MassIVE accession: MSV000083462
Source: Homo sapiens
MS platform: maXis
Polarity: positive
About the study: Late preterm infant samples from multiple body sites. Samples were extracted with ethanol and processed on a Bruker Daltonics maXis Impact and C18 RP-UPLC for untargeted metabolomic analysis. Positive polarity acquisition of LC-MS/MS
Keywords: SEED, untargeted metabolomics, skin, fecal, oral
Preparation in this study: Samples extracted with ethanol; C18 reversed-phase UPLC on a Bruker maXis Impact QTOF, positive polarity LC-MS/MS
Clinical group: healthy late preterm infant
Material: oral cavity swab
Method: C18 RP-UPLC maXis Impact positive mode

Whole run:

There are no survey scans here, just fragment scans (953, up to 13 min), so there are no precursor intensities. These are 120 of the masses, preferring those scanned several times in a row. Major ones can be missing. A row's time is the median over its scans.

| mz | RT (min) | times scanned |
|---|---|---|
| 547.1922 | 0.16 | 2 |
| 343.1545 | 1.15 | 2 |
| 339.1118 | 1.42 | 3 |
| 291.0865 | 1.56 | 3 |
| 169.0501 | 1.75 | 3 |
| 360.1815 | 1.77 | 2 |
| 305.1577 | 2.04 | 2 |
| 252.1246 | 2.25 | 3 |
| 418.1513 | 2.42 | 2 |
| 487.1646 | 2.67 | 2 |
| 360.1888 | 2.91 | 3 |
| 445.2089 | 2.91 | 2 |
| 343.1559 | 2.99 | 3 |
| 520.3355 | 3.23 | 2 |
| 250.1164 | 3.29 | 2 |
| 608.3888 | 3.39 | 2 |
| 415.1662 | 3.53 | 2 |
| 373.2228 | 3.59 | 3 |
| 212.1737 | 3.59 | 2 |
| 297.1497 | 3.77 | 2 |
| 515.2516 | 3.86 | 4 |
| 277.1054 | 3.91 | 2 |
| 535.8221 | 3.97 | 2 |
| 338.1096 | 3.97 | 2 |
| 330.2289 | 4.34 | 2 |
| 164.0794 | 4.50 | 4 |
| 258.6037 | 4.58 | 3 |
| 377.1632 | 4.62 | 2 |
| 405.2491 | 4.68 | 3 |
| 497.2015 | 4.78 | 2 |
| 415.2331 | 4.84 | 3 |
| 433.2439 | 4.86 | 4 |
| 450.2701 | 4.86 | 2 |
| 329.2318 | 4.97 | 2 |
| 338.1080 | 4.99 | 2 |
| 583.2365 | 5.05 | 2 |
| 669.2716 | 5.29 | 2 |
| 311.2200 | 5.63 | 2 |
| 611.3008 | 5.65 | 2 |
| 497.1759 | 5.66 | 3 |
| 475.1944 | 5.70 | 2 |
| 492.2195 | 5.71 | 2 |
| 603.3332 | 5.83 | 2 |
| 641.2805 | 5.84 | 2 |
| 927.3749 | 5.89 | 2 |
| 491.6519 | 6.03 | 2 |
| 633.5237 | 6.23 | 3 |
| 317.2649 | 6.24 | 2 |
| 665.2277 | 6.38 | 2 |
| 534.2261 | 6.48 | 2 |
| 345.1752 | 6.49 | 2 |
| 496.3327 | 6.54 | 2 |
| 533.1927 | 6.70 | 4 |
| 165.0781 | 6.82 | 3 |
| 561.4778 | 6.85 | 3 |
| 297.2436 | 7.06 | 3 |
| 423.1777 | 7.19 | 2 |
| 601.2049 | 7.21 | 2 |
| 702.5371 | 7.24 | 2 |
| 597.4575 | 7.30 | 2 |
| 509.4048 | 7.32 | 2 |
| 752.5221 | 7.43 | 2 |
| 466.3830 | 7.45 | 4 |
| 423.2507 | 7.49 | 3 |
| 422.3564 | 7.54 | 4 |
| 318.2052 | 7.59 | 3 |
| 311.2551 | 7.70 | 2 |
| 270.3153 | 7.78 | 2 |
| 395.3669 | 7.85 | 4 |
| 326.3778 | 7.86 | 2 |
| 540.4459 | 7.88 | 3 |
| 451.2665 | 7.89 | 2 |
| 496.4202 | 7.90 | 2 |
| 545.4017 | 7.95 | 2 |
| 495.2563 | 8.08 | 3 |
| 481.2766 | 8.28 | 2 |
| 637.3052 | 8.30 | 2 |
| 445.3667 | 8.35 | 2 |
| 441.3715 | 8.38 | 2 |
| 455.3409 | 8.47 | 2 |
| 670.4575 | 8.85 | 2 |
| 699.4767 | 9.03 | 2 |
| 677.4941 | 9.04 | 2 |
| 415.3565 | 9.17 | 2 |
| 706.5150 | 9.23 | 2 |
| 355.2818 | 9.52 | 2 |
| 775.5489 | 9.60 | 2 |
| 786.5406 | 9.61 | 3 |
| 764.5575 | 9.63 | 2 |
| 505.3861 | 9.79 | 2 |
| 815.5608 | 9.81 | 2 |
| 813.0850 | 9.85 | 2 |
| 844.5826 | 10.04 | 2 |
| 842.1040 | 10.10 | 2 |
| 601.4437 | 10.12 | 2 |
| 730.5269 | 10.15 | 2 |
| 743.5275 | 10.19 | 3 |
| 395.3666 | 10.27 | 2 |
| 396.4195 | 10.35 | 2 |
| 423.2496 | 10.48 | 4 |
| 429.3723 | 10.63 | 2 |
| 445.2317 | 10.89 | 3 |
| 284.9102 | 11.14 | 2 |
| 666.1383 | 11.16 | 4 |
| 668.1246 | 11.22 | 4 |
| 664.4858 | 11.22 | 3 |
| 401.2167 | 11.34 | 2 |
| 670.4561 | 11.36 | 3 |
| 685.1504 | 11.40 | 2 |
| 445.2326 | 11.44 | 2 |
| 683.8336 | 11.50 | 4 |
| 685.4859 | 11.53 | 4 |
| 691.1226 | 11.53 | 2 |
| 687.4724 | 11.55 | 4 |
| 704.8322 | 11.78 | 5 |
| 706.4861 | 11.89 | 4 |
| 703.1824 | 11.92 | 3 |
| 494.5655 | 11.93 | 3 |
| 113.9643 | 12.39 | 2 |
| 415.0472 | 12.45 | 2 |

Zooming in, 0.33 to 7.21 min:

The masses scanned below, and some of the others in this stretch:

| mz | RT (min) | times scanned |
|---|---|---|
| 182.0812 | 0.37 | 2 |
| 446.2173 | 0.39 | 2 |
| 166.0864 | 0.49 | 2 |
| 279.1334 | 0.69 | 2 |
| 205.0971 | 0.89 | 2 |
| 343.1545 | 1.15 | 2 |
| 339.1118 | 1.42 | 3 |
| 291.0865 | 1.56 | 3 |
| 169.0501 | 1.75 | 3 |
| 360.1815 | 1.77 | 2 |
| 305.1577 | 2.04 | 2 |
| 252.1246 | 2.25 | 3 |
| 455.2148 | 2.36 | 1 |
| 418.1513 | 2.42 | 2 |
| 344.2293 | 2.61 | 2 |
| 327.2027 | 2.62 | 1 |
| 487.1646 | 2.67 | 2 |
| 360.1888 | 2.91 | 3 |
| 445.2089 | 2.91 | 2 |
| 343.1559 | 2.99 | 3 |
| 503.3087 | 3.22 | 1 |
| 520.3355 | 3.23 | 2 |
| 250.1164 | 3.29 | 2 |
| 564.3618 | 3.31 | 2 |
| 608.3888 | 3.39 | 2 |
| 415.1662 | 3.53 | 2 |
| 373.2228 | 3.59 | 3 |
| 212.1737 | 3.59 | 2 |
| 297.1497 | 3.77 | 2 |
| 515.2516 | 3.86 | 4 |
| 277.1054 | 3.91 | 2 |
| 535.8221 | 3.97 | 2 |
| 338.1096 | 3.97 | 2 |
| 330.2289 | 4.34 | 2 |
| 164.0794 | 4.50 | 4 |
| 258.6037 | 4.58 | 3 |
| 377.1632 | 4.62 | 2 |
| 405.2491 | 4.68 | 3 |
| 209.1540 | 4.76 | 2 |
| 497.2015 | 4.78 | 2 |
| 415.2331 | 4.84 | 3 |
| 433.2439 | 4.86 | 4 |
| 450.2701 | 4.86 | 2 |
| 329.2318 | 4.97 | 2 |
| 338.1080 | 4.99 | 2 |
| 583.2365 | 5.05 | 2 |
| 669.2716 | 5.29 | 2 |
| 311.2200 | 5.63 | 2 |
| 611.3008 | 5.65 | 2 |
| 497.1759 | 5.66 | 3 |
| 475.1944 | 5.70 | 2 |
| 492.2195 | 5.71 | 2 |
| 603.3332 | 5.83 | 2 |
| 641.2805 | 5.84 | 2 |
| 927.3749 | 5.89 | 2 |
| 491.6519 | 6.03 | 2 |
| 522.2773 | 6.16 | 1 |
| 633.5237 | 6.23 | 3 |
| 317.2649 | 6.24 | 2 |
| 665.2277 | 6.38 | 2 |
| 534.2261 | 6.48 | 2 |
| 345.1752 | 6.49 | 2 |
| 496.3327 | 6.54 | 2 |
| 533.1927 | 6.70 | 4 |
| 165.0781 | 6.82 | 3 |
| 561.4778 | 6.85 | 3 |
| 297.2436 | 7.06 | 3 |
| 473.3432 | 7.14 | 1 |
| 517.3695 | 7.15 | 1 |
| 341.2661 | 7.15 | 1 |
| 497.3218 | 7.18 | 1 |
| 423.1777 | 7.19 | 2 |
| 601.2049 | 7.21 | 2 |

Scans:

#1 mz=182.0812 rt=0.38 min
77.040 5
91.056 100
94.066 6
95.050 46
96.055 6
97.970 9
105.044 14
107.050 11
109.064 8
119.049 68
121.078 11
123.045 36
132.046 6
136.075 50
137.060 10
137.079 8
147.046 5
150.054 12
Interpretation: [M+H]+ of Tyrosine (C9H11NO3); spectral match. NC(Cc1ccc(O)cc1)C(=O)O.
Peak assignments: 147.046 C9H7O2+ (loss of H2O + NH3); 136.075 C8H10NO+ tyrosine immonium; 123.045 C7H7O2+ (loss of C2H5NO); 119.049 C8H7O+ (loss of CH5NO2); 109.064 C7H9O+ from *Cc1ccc(O)cc1; 107.050 C7H7O+ hydroxybenzyl; 95.050 C6H7O+ from *c1ccc(O)cc1; 94.066 C6H8N+ (loss of C3H4O3); 91.056 C7H7+ benzyl/tropylium; 77.040 C6H5+ phenyl

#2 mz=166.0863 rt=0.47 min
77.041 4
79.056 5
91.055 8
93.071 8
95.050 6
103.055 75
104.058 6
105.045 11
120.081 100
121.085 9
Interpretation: [M+H]+ of Phenylalanine (C9H11NO2); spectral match. NC(Cc1ccccc1)C(=O)O.
Peak assignments: 120.081 C8H10N+ phenylalanine immonium; 103.055 C8H7+ (loss of CH5NO2); 95.050 C6H7O+ (loss of C3H5NO); 93.071 C7H9+ from *Cc1ccccc1; 91.055 C7H7+ benzyl/tropylium; 79.056 C6H7+ from *c1ccccc1

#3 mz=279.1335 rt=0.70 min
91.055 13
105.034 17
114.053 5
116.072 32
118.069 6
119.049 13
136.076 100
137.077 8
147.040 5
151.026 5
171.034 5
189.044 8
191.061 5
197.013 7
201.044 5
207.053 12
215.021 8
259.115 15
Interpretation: Ion C14H19N2O4+, likely [M+H]+ of C14H18N2O4; structure open. (p = 0.92).
Peak assignments: 191.061 C13H7N2+; 147.040 C4H7N2O4+; 136.076 C8H10NO+; 119.049 C8H7O+; 116.072 C5H10NO2+; 105.034 C7H5O+; 91.055 C7H7+

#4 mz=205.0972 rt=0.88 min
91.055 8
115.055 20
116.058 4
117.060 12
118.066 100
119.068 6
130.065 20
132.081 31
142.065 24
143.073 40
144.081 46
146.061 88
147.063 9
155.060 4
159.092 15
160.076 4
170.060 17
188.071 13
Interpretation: C11H12N2O2, seen as [M+H]+. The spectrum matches Tryptophan, c1(CC(N)C(=O)O)c[nH]c2ccccc12 (MSI level 2).
Peak assignments: 188.071 C11H10NO2+ (loss of NH3); 170.060 C11H8NO+ (loss of H2O + NH3); 159.092 C10H11N2+ tryptophan immonium; 146.061 C9H8NO+ (loss of C2H5NO); 144.081 C10H10N+ (loss of CH3NO2); 142.065 C10H8N+ (loss of CH5NO2); 132.081 C9H10N+ from *Cc1c[nH]c2ccccc12; 130.065 C9H8N+ indolylmethyl (quinolinium); 118.066 C8H8N+ from *c1c[nH]c2ccccc12; 115.055 C9H7+ (loss of C2H6N2O2); 91.055 C7H7+

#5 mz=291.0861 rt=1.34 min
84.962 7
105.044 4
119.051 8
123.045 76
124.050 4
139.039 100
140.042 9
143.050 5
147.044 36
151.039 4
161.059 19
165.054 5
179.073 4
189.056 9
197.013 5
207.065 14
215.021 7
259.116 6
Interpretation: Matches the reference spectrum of epicatechin. Formula C15H14O6, ion [M+H]+, structure Oc1cc(O)c2c(c1)OC(c1ccc(O)c(O)c1)C(O)C2. The spectrum does not separate it from 3`,4,4`,5,7-Pentahydroxyflavan (Oc1cc(O)c2c(c1)OC(c1ccc(O)c(O)c1)CC2O).
Peak assignments: 207.065 C11H11O4+ (loss of C4H4O2); 189.056 C11H9O3+; 179.073 C10H11O3+; 165.054 C9H9O3+; 161.059 C10H9O2+; 151.039 C8H7O3+; 147.044 C9H7O2+; 143.050 C10H7O+; 139.039 C7H7O3+; 123.045 C7H7O2+; 119.051 C8H7O+

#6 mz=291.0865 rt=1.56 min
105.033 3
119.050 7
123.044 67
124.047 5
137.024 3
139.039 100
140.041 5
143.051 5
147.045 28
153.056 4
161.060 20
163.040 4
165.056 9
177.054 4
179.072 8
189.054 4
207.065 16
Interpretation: [M+H]+ of epicatechin (C15H14O6); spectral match. c1(O)ccc(C2Oc3cc(O)cc(O)c3CC2O)cc1O Ambiguous: 3`,4,4`,5,7-Pentahydroxyflavan (Oc1cc(O)c2c(c1)OC(c1ccc(O)c(O)c1)CC2O) fits too.
Peak assignments: 207.065 C11H11O4+ (loss of C4H4O2); 189.054 C11H9O3+; 179.072 C10H11O3+; 177.054 C10H9O3+; 165.056 C9H9O3+; 163.040 C9H7O3+; 161.060 C10H9O2+; 153.056 C8H9O3+; 147.045 C9H7O2+; 143.051 C10H7O+; 139.039 C7H7O3+; 137.024 C7H5O3+; 123.044 C7H7O2+; 119.050 C8H7O+

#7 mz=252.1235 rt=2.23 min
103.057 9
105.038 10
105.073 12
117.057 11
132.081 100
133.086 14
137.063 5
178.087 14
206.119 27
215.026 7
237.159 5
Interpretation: Ion C13H18NO4+, likely [M+H]+ of C13H17NO4; structure open. (p = 0.98). Class: Carboxylic acids and derivatives.
Structure candidates for C13H17NO4 [M+H]+, most likely first: 2-[(2-ethoxy-2-oxoethyl)amino]-3-phenylpropanoic acid, CCOC(=O)CNC(Cc1ccccc1)C(=O)O 21%; something else 79%
Peak assignments: 206.119 C12H16NO2+ (loss of CH2O2); 178.087 C10H12NO2+ (loss of C3H6O2); 132.081 C9H10N+; 103.057 C8H7+

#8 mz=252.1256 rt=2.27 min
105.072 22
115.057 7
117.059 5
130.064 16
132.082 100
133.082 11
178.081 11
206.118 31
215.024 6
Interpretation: Ion C13H18NO4+, likely [M+H]+ of C13H17NO4; structure open. (p = 0.98).
Structure candidates for C13H17NO4 [M+H]+, most likely first: 2-[(2-ethoxy-2-oxoethyl)amino]-3-phenylpropanoic acid, CCOC(=O)CNC(Cc1ccccc1)C(=O)O 21%; something else 79%
Peak assignments: 206.118 C12H16NO2+ (loss of CH2O2); 132.082 C9H10N+; 115.057 C9H7+; 105.072 C8H9+

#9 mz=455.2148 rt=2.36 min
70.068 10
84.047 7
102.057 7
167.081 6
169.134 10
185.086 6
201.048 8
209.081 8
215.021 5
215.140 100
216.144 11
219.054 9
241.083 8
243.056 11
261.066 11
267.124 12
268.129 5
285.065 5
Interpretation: Ion C20H31N4O8+, likely [M+H]+ of C20H30N4O8; structure open. (p = 0.93). Class: Polypeptides.
Structure candidates for C20H30N4O8 [M+H]+, most likely first: CC(C)C(NC(=O)C1CCCN1C(=O)C(CCC(=O)O)NC(=O)C1CCC(=O)N1)C(=O)O (in silico) 22%; something else 78%
Peak assignments: 285.065 C12H13O8+; 267.124 C14H19O5+; 241.083 C10H13N2O5+; 215.140 C10H19N2O3+; 169.134 C9H17N2O+; 167.081 C8H11N2O2+; 102.057 C4H8NO2+; 84.047 C4H6NO+

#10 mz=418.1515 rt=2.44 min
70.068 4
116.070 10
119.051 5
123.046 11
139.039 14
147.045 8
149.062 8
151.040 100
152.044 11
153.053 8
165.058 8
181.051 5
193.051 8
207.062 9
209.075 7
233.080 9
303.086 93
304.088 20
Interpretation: The ion is C21H24NO8+. (p = 0.99). Class: Flavonoids.
Peak assignments: 303.086 C16H15O6+; 233.080 C13H13O4+; 193.051 C10H9O4+; 181.051 C9H9O4+; 151.040 C8H7O3+; 149.062 C9H9O2+; 147.045 C9H7O2+; 139.039 C7H7O3+; 123.046 C7H7O2+; 119.051 C8H7O+; 116.070 C5H10NO2+

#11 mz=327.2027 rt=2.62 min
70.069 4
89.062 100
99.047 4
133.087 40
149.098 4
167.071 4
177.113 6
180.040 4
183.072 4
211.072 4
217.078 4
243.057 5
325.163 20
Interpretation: heptaethylene glycol, OCCOCCOCCOCCOCCOCCOCCO; C14H30O8, [M+H]+. No standard was run. (p = 0.96). Class: Organooxygen compounds.
Structure candidates for C14H30O8 [M+H]+, most likely first: heptaethylene glycol, OCCOCCOCCOCCOCCOCCOCCO 96%; something else 4%
Peak assignments: 177.113 C8H17O4+ from *CCOCCOCCOCCO; 149.098 C10H13O+; 133.087 C6H13O3+ from *CCOCCOCCO; 89.062 C4H9O2+ from *CCOCCO

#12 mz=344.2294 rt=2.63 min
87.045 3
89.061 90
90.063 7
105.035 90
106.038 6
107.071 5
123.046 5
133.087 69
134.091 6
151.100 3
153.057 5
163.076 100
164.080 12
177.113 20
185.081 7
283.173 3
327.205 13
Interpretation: Comes out with scan 11, and the two masses fit one molecule, C14H30O8, as [M+H]+ there and [M+NH4]+ here. heptaethylene glycol, OCCOCCOCCOCCOCCOCCOCCO; C14H30O8, [M+NH4]+. No standard was run. (p = 0.96).
Structure candidates for C14H30O8 [M+NH4]+, most likely first: heptaethylene glycol, OCCOCCOCCOCCOCCOCCOCCO 96%; something else 4%
Peak assignments: 327.205 C14H31O8+ (loss of NH3); 185.081 C9H13O4+; 177.113 C8H17O4+ from *CCOCCOCCOCCO; 163.076 C10H11O2+; 153.057 C8H9O3+; 133.087 C6H13O3+ from *CCOCCOCCO; 123.046 C7H7O2+; 107.071 C4H11O3+ from *OCCOCCO; 105.035 C7H5O+; 89.061 C4H9O2+ from *CCOCCO

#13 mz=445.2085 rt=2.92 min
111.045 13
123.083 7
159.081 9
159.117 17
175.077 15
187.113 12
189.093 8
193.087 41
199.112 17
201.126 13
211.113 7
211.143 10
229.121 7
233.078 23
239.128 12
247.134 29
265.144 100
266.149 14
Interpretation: C21H32O10, [M+H]+: C1(CO)OC(OC2CC3(C)COC(C)(C2)C3(O)C=CC(C)=CC(=O)O)C(O)C(O)C1O or an isomer (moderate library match).
Peak assignments: 265.144 C15H21O4+; 247.134 C15H19O3+; 229.121 C15H17O2+; 211.113 C15H15O+; 201.126 C14H17O+; 199.112 C14H15O+; 193.087 C11H13O3+; 189.093 C12H13O2+; 187.113 C13H15O+; 175.077 C11H11O2+; 159.117 C12H15+; 159.081 C11H11O+; 123.083 C8H11O+; 111.045 C6H7O2+

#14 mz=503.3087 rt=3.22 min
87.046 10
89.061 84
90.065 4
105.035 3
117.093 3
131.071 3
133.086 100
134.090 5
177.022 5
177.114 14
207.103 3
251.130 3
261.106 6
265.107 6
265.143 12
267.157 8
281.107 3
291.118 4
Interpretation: undecaethylene glycol, OCCOCCOCCOCCOCCOCCOCCOCCOCCOCCOCCO; C22H46O12, [M+H]+. No standard was run. (p = 0.92). Class: Organooxygen compounds.
Structure candidates for C22H46O12 [M+H]+, most likely first: undecaethylene glycol, OCCOCCOCCOCCOCCOCCOCCOCCOCCOCCOCCO 92%; something else 8%
Peak assignments: 267.157 C15H23O4+; 265.143 C15H21O4+; 265.107 C14H17O5+; 177.114 C8H17O4+ from *CCOCCOCCOCCO; 133.086 C6H13O3+ from *CCOCCOCCO; 89.061 C4H9O2+ from *CCOCCO; 87.046 C4H7O2+

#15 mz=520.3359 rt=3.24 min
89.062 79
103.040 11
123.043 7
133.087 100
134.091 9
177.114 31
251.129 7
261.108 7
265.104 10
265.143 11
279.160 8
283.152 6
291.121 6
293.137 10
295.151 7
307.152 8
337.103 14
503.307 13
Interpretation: Appears at about the same time as scan 14, and together they fit one molecule, C22H46O12, as [M+H]+ there and [M+NH4]+ here. undecaethylene glycol, OCCOCCOCCOCCOCCOCCOCCOCCOCCOCCOCCO; C22H46O12, [M+NH4]+. No standard was run. (p = 0.91).
Structure candidates for C22H46O12 [M+NH4]+, most likely first: undecaethylene glycol, OCCOCCOCCOCCOCCOCCOCCOCCOCCOCCOCCO 91%; something else 9%
Peak assignments: 503.307 C22H47O12+ (loss of NH3); 279.160 C16H23O4+; 265.143 C15H21O4+; 251.129 C14H19O4+; 177.114 C8H17O4+ from *CCOCCOCCOCCO; 133.087 C6H13O3+ from *CCOCCOCCO; 123.043 C7H7O2+; 103.040 C4H7O3+; 89.062 C4H9O2+ from *CCOCCO

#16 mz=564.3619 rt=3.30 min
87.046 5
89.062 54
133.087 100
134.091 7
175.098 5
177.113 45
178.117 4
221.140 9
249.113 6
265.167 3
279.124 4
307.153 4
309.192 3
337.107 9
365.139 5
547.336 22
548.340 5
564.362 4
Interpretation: Level 3: C24H50O13 | [M+NH4]+ | dodecaethylene glycol or isomer | C(COCCO)OCCOCCOCCOCCOCCOCCOCCOCCOCCOCCO.
Peak assignments: 564.362 precursor; 547.336 C24H51O13+ (loss of NH3); 309.192 C14H29O7+; 265.167 C12H25O6+; 221.140 C10H21O5+; 177.113 C8H17O4+; 175.098 C8H15O4+; 133.087 C6H13O3+; 89.062 C4H9O2+; 87.046 C4H7O2+

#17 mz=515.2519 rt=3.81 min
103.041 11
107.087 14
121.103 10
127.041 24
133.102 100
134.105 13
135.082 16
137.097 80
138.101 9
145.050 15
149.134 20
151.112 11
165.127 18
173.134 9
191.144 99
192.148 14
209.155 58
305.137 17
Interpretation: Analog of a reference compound (CC1=C(C=CC(C)OC2OC(CO)C(O)C(O)C2OC2OCC(O)(CO)C2O)C(C)(C)CC(=O)C1); mass difference +12.0000, +C. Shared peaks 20, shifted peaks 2. Ion C25H39O11+, neutral C25H38O11. The formula is firmer than the structure.
Peak assignments: 209.155 C13H21O2+; 191.144 C13H19O+; 173.134 C13H17+; 151.112 C10H15O+; 149.134 C11H17+; 145.050 C6H9O4+; 137.097 C9H13O+; 135.082 C9H11O+; 133.102 C10H13+; 121.103 C9H13+; 107.087 C8H11+

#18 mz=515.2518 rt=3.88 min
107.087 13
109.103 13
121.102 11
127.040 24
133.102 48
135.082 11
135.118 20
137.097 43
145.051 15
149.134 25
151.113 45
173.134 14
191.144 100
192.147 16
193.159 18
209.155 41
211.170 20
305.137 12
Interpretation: Ion C25H39O11+, likely [M+H]+ of C25H38O11; structure open. (p = 0.90).
Structure candidates for C25H38O11 [M+H]+, most likely first: CC1=CC(=O)CC(C)(C)C1C=CC(C)OC1OC(CO)C(O)C(OC(=O)CC(C)(O)CC(=O)O)C1O (in silico) 11%; CC1=CC(=O)CC(C)(C)C1C=CC(C)OC1OC(COC(=O)CC(C)(O)CC(=O)O)C(O)C(O)C1O (in silico) 3%; something else 86%
Peak assignments: 305.137 C17H21O5+; 211.170 C13H23O2+; 209.155 C13H21O2+; 193.159 C13H21O+; 191.144 C13H19O+; 173.134 C13H17+; 151.113 C10H15O+; 149.134 C11H17+; 145.051 C6H9O4+; 137.097 C9H13O+; 135.118 C10H15+; 135.082 C9H11O+; 133.102 C10H13+; 127.040 C6H7O3+; 121.102 C9H13+; 109.103 C8H13+; 107.087 C8H11+

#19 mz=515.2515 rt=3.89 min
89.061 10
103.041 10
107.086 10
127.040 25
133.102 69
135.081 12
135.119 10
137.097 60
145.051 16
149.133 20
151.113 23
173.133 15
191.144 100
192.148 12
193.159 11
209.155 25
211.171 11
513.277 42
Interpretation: Ion C25H39O11+, likely [M+H]+ of C25H38O11; structure open. (p = 0.88).
Structure candidates for C25H38O11 [M+H]+, most likely first: CC1=CC(=O)CC(C)(C)C1C=CC(C)OC1OC(CO)C(O)C(OC(=O)CC(C)(O)CC(=O)O)C1O (in silico) 10%; CC1=CC(=O)CC(C)(C)C1C=CC(C)OC1OC(COC(=O)CC(C)(O)CC(=O)O)C(O)C(O)C1O (in silico) 4%; something else 86%
Peak assignments: 211.171 C13H23O2+; 209.155 C13H21O2+; 193.159 C13H21O+; 191.144 C13H19O+; 173.133 C13H17+; 151.113 C10H15O+; 149.133 C11H17+; 145.051 C6H9O4+; 137.097 C9H13O+; 135.119 C10H15+; 135.081 C9H11O+; 133.102 C10H13+; 127.040 C6H7O3+; 107.086 C8H11+; 103.041 C4H7O3+; 89.061 C4H9O2+

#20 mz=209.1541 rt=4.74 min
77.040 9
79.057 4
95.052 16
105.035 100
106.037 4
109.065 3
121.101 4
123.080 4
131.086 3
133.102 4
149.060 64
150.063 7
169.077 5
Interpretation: The ion is C13H21O2+. (p = 1.00).
Peak assignments: 105.035 C7H5O+; 77.040 C6H5+

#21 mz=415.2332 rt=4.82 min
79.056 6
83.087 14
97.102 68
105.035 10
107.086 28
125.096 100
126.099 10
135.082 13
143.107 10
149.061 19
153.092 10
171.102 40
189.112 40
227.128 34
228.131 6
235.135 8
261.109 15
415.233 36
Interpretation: The ion is C21H35O8+. (p = 0.96).
Peak assignments: 415.233 precursor; 235.135 C14H19O3+; 227.128 C12H19O4+; 189.112 C9H17O4+; 171.102 C9H15O3+; 153.092 C9H13O2+; 149.061 C9H9O2+; 143.107 C8H15O2+; 135.082 C9H11O+; 125.096 C8H13O+; 107.086 C8H11+; 105.035 C7H5O+; 97.102 C7H13+; 83.087 C6H11+; 79.056 C6H7+

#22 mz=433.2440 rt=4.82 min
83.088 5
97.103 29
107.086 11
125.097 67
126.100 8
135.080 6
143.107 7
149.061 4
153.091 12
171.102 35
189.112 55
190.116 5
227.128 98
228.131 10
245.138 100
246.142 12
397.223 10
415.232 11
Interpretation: Tentative composition C21H37O9+.
Peak assignments: 415.232 C21H35O8+ (loss of H2O); 397.223 C21H33O7+ (loss of 2 H2O); 245.138 C12H21O5+; 227.128 C12H19O4+; 189.112 C9H17O4+; 171.102 C9H15O3+; 153.091 C9H13O2+; 143.107 C8H15O2+; 135.080 C9H11O+; 125.097 C8H13O+; 107.086 C8H11+; 97.103 C7H13+

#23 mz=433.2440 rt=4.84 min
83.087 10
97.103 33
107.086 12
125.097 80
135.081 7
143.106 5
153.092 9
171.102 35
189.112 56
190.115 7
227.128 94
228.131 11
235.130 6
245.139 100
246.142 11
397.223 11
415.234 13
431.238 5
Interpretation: Tentative composition C21H37O9+.
Peak assignments: 415.234 C21H35O8+ (loss of H2O); 397.223 C21H33O7+ (loss of 2 H2O); 245.139 C12H21O5+; 227.128 C12H19O4+; 189.112 C9H17O4+; 171.102 C9H15O3+; 153.092 C9H13O2+; 143.106 C8H15O2+; 135.081 C9H11O+; 125.097 C8H13O+; 107.086 C8H11+; 97.103 C7H13+; 83.087 C6H11+

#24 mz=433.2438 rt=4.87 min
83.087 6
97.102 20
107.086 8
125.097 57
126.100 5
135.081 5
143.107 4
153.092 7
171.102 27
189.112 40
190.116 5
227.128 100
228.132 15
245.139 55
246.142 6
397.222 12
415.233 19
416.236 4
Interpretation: Tentative composition C21H37O9+.
Peak assignments: 415.233 C21H35O8+ (loss of H2O); 397.222 C21H33O7+ (loss of 2 H2O); 245.139 C12H21O5+; 227.128 C12H19O4+; 189.112 C9H17O4+; 171.102 C9H15O3+; 153.092 C9H13O2+; 143.107 C8H15O2+; 135.081 C9H11O+; 125.097 C8H13O+; 107.086 C8H11+; 97.102 C7H13+; 83.087 C6H11+

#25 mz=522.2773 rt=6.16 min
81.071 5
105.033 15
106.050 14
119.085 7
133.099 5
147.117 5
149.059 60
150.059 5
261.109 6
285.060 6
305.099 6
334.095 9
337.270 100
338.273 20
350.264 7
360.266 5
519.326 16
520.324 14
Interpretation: Low-mass fragments fit 106.050 C3H8NO3+, 81.071 C6H9+.

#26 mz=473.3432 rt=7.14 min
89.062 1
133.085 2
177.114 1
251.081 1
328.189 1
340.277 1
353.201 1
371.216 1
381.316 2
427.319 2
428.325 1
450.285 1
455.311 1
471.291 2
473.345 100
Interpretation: Tentative composition C26H49O7+. A better scan would help confirm this.

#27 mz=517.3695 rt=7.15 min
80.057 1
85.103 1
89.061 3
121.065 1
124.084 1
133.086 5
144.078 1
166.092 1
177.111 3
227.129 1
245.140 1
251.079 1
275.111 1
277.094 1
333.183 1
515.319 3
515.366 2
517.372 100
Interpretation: Tentative composition C26H54NaO8+. This ion alone may not settle the call.

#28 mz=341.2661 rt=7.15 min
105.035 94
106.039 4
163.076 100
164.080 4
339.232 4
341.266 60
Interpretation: Candidate ion formulas, none certain: C20H37O4+ 0.29; C18H38NaO4+ 0.12.

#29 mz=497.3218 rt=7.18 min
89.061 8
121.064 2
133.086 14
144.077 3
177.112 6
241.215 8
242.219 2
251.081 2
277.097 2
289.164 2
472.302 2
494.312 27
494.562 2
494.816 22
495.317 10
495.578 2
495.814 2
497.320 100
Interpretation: Low-mass fragments fit 89.061 C4H9O2+.

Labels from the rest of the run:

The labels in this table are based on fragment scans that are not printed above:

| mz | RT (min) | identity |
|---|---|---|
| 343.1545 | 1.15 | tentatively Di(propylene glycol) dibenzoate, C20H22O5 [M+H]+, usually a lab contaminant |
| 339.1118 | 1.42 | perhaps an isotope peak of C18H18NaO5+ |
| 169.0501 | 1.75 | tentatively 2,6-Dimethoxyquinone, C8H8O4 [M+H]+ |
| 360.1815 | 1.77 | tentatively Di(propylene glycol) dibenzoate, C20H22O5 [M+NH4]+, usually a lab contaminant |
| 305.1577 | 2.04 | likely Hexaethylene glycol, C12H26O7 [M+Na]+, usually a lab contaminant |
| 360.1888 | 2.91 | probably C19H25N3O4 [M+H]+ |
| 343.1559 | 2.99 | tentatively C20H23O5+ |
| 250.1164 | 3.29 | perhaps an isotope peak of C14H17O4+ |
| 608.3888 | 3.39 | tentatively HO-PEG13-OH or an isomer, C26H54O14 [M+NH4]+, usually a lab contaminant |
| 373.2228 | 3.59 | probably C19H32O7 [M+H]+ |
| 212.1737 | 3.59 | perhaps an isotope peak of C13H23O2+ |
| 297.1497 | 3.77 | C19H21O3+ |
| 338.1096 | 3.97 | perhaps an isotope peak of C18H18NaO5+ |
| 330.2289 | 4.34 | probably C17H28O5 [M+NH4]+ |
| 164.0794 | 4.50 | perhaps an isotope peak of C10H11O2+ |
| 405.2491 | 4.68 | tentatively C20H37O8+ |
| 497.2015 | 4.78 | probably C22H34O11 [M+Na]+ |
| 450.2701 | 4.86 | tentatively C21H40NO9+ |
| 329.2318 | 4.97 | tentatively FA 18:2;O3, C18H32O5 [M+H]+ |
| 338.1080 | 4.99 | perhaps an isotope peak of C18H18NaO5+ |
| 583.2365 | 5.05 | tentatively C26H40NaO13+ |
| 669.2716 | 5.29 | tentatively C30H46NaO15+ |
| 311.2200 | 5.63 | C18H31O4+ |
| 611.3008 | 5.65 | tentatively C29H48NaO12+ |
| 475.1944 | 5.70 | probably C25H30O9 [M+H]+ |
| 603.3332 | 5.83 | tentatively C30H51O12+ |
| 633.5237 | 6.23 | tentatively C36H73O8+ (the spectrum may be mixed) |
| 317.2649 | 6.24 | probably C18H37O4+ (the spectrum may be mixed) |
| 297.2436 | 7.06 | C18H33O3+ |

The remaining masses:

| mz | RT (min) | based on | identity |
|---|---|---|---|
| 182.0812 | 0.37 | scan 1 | putatively Tyrosine, C9H11NO3 [M+H]+ |
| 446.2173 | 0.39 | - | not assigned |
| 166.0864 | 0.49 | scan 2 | putatively Phenylalanine, C9H11NO2 [M+H]+ |
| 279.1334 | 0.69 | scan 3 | probably C14H18N2O4 [M+H]+ |
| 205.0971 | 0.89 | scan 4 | putatively Tryptophan, C11H12N2O2 [M+H]+ |
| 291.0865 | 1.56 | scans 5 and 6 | putatively epicatechin or an isomer, C15H14O6 [M+H]+ |
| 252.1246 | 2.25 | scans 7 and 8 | probably C13H17NO4 [M+H]+ |
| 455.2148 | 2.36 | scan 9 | probably C20H30N4O8 [M+H]+ |
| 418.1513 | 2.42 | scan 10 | C21H24NO8+ |
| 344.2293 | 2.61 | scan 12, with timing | probably [M+NH4]+ of the molecule that gives 327.2027 (heptaethylene glycol), usually a lab contaminant |
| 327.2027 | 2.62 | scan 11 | heptaethylene glycol, C14H30O8 [M+H]+, usually a lab contaminant |
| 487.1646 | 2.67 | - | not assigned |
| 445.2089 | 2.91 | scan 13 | tentatively CC(C=CC1(O)C2(C)COC1(C)CC(OC1OC(CO)C(O)C(O)C1O)C2)=CC(=O)O or an isomer, C21H32O10 [M+H]+ |
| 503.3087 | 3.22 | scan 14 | undecaethylene glycol, C22H46O12 [M+H]+, usually a lab contaminant |
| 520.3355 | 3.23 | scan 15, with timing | probably [M+NH4]+ of the molecule that gives 503.3087 (undecaethylene glycol), usually a lab contaminant |
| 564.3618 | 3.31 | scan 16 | tentatively dodecaethylene glycol or an isomer, C24H50O13 [M+NH4]+, usually a lab contaminant |
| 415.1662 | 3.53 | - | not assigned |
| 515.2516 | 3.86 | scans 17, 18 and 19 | probably C25H38O11 [M+H]+ |
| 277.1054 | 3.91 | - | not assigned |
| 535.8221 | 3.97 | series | likely a PEG-type polymer or detergent, in a series 44.026 Da apart in neutral mass |
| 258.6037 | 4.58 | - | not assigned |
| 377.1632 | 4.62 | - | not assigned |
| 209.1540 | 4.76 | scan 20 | C13H21O2+ |
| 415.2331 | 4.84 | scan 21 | C21H35O8+ |
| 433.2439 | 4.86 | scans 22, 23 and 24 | tentatively C21H37O9+ |
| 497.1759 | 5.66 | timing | probably [M+Na]+ of the molecule that gives 475.1944 (C25H30O9) |
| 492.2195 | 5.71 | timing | probably [M+NH4]+ of the molecule that gives 475.1944 (C25H30O9) |
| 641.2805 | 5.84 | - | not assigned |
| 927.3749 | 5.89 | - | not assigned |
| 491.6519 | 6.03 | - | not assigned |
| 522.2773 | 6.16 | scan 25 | not assigned |
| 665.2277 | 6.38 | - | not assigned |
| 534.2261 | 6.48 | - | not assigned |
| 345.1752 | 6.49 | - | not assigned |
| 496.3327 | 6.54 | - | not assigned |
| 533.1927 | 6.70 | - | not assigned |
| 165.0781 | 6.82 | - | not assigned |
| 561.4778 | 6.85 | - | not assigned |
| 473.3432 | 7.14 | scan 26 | tentatively C26H49O7+ |
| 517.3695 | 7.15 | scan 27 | tentatively C26H54NaO8+ |
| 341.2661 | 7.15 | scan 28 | not assigned |
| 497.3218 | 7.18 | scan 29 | not assigned |
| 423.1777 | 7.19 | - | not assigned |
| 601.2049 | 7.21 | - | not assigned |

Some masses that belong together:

- At 2.62 min, 2 masses probably come from one molecule, heptaethylene glycol (C14H30O8), usually a lab contaminant: 327.2027 [M+H]+ and 344.2293 [M+NH4]+.
- At 3.22 min, 2 masses probably come from one molecule, undecaethylene glycol (C22H46O12), usually a lab contaminant: 503.3087 [M+H]+ and 520.3355 [M+NH4]+.
- At 5.70 min, 3 masses probably come from one molecule, C25H30O9: 475.1944 [M+H]+, 497.1759 [M+Na]+ and 492.2195 [M+NH4]+.